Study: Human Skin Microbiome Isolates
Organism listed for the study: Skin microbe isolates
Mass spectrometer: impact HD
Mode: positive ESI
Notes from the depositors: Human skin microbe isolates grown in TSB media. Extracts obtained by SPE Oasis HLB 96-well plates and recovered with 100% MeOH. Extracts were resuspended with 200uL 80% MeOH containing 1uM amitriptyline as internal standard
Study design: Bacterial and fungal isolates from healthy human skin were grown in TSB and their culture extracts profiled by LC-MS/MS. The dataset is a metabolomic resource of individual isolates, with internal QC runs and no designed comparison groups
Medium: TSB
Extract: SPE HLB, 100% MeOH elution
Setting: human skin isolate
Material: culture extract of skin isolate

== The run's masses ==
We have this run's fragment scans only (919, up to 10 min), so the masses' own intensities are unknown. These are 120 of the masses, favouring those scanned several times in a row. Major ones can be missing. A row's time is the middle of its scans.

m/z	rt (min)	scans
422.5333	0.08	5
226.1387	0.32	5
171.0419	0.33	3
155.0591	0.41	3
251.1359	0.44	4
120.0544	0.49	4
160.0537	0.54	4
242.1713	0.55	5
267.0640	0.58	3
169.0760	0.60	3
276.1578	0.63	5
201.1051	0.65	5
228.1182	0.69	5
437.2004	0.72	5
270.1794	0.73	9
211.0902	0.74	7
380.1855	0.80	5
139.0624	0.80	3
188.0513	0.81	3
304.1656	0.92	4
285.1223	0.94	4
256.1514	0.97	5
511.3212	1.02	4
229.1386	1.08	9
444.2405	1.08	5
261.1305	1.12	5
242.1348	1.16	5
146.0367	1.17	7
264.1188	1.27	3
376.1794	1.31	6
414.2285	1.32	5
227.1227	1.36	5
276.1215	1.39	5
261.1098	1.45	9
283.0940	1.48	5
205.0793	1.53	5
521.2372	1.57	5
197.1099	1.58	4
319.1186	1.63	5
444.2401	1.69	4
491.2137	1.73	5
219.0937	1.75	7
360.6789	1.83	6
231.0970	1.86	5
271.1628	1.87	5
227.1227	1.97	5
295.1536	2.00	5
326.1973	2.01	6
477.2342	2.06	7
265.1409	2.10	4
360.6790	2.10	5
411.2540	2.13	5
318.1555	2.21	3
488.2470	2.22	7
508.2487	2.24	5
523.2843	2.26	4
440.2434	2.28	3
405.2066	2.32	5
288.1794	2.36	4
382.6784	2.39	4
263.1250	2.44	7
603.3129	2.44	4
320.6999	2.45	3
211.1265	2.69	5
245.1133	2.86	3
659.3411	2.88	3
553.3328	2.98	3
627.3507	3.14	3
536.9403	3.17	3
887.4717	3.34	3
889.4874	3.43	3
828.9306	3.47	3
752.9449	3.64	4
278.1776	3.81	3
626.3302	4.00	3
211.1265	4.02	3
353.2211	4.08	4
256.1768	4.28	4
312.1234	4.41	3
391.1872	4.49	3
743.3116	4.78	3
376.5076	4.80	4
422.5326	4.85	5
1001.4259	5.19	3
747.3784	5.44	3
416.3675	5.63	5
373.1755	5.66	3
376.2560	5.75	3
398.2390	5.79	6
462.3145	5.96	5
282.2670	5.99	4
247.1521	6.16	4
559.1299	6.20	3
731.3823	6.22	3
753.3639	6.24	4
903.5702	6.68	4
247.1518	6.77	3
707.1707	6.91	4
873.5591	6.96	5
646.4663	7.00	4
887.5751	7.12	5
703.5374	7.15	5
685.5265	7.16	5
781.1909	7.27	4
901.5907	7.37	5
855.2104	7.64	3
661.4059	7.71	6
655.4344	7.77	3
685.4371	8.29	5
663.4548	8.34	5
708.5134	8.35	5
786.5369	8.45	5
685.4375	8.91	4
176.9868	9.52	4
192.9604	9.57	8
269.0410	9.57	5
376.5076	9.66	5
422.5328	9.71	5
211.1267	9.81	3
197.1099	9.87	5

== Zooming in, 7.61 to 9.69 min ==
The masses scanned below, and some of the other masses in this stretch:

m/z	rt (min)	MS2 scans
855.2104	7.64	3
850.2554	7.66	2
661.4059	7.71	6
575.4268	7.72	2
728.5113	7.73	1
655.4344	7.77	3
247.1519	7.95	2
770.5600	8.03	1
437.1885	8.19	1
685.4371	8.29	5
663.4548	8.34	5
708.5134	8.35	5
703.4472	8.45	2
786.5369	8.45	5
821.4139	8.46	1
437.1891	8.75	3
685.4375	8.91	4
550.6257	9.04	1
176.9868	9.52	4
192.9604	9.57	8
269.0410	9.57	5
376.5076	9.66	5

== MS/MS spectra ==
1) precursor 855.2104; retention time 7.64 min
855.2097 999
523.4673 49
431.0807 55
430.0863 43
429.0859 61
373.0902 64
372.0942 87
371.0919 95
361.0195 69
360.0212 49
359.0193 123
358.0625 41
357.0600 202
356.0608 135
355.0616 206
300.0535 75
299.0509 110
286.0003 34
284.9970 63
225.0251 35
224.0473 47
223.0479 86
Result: Tentative composition C42H40NaO18+. A better scan would help confirm this.
Peaks: 224.0473 C14H8O3+•; 225.0251 C6H9O9+; 357.0600 C18H13O8+; 361.0195 C16H9O10+; 371.0919 C23H15O5+; 373.0902 C17H18NaO8+; 429.0859 C12H22NaO15+; 430.0863 C19H19NaO10+•; 855.2097 C42H40NaO18+ precursor

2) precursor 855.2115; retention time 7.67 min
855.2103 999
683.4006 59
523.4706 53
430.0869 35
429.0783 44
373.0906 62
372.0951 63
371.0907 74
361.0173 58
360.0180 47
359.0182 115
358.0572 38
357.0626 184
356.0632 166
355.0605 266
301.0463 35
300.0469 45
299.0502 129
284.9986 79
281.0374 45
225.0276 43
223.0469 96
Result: Tentative composition C42H40NaO18+. A better scan would help confirm this.
Peaks: 300.0469 C12H12O9+•; 301.0463 C17H10NaO4+; 361.0173 C14H10NaO10+; 371.0907 C23H15O5+; 429.0783 C19H18NaO10+; 430.0869 C19H19NaO10+•; 855.2103 C42H40NaO18+ precursor

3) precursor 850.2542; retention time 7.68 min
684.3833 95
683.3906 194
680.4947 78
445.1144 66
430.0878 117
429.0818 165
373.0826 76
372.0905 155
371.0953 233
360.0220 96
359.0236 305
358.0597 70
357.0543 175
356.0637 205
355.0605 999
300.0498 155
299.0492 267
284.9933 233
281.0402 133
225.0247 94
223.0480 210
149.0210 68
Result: Tentative composition C42H44NO18+. This ion alone may not settle the call.
Peaks: 223.0480 C10H9NO5+•; 225.0247 C6H9O9+; 300.0498 C15H10NO6+; 359.0236 C13H11O12+; 429.0818 C21H17O10+; 445.1144 C22H21O10+

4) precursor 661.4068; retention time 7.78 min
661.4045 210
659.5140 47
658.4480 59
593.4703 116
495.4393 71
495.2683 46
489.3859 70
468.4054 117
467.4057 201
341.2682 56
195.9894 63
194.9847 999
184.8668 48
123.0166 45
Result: Formula candidates: C32H63NaO10P+ 0.41.

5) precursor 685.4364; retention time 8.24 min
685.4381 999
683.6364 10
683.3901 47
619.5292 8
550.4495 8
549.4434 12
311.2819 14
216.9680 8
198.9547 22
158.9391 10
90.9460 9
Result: Ion formula C42H63NaO4P+; adduct and structure open. This ion alone may not settle the call.

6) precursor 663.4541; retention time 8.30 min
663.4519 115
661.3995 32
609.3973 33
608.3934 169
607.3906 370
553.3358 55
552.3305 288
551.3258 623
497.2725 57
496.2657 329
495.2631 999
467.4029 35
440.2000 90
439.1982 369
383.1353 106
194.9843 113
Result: Ion formula C42H64O4P+; adduct and structure open. A better scan would help confirm this.

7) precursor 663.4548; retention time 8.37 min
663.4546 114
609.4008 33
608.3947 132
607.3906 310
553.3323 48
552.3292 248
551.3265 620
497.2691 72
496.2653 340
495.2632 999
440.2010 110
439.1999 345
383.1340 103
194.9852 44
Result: Ion formula C42H64O4P+; adduct and structure open. A better scan would help confirm this.

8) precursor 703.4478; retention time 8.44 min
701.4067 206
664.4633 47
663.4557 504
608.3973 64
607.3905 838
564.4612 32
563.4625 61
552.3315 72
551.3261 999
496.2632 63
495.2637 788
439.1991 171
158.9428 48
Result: Tentative composition C42H65NaO5P+.
Peaks: 495.2637 C28H41NaO4P+; 551.3261 C32H49NaO4P+; 663.4557 C42H64O4P+

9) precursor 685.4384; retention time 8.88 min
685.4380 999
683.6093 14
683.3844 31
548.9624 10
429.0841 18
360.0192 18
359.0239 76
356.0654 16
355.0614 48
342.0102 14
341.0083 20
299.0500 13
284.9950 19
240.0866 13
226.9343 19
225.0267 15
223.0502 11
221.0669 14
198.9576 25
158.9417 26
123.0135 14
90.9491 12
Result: Tentative composition C42H63NaO4P+. This ion alone may not settle the call.

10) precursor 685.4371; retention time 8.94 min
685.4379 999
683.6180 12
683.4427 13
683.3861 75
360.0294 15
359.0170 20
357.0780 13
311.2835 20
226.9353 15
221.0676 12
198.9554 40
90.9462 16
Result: Tentative composition C42H63NaO4P+. This ion alone may not settle the call.

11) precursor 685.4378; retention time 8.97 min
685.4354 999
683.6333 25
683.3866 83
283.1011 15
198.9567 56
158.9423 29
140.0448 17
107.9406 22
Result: Tentative composition C42H63NaO4P+. This ion alone may not settle the call.

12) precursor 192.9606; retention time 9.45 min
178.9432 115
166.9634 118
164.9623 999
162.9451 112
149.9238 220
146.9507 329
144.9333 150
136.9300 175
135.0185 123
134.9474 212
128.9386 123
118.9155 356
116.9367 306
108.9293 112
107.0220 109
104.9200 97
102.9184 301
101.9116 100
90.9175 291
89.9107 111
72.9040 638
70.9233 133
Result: Likely inorganic or metal-containing ion.

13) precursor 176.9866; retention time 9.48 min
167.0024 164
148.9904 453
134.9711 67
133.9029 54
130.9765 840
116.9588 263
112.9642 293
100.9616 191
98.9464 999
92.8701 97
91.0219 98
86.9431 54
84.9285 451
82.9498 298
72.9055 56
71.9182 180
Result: Likely inorganic or metal-containing ion.

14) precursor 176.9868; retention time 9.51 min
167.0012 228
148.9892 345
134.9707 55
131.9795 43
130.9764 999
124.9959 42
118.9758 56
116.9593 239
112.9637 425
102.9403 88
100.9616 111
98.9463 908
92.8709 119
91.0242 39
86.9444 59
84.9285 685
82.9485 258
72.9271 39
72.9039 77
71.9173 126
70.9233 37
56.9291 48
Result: Likely inorganic or metal-containing ion.

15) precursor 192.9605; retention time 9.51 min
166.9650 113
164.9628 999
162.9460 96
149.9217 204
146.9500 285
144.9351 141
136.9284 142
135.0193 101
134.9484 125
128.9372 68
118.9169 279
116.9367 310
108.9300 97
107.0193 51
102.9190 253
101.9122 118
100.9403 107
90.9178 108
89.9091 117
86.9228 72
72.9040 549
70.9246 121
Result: Likely inorganic or metal-containing ion.

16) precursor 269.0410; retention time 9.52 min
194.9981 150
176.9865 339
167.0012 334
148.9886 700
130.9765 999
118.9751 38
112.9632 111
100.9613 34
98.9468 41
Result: Likely inorganic or metal-containing ion.

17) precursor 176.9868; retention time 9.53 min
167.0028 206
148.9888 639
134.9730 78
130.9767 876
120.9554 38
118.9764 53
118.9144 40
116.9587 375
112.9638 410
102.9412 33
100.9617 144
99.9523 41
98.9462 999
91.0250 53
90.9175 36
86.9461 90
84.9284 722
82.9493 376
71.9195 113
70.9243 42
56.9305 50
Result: Likely inorganic or metal-containing ion.

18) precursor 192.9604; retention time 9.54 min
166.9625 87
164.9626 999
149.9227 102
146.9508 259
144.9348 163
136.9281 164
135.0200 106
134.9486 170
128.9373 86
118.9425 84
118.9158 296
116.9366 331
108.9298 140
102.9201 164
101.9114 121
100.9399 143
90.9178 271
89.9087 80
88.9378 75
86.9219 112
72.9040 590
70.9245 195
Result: Likely inorganic or metal-containing ion.

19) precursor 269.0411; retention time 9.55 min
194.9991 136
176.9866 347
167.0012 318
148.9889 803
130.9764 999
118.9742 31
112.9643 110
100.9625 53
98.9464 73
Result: Likely inorganic or metal-containing ion.

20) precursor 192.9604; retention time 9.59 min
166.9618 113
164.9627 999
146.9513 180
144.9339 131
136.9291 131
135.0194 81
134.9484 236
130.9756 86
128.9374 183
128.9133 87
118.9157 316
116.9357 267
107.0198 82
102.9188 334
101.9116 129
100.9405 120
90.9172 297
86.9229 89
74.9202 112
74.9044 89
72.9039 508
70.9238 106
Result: Likely inorganic or metal-containing ion.

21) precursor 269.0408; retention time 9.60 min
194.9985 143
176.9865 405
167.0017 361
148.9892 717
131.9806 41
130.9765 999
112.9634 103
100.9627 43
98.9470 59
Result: Likely inorganic or metal-containing ion.

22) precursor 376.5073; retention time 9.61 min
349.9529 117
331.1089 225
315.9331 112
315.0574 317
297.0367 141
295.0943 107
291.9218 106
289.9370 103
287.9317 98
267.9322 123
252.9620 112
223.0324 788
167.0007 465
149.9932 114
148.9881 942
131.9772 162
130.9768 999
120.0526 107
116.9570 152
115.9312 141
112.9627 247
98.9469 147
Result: Likely inorganic or metal-containing ion. A better scan would help confirm this.

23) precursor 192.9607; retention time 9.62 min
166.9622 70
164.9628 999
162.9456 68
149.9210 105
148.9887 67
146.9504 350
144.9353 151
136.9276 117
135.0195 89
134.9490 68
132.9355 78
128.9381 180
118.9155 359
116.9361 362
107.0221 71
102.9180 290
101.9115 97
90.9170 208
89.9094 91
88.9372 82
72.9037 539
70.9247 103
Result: Likely inorganic or metal-containing ion.

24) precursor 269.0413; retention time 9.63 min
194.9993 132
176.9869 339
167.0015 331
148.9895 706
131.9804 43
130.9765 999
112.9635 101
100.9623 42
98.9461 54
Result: Likely inorganic or metal-containing ion.

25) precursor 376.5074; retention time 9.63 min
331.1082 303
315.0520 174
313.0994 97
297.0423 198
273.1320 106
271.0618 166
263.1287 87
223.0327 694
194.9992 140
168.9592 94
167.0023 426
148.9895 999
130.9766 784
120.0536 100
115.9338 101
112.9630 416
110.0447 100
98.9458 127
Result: Likely inorganic or metal-containing ion. A better scan would help confirm this.

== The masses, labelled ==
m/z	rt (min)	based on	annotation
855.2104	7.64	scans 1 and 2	tentatively C42H40NaO18+
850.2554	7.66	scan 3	tentatively C42H44NO18+
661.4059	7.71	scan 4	unknown
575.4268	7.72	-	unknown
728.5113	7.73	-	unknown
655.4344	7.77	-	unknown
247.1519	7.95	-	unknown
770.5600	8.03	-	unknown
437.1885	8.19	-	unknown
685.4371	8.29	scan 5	probably C42H63NaO4P+
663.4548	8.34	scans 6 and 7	probably C42H64O4P+
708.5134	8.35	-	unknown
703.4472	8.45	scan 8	tentatively C42H65NaO5P+
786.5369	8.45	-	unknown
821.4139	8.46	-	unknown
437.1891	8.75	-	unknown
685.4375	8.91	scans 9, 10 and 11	tentatively C42H63NaO4P+
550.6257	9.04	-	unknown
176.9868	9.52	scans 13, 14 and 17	probably an inorganic or metal-containing ion
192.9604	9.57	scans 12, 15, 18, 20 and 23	probably an inorganic or metal-containing ion
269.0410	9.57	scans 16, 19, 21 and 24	probably an inorganic or metal-containing ion
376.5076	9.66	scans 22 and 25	probably an inorganic or metal-containing ion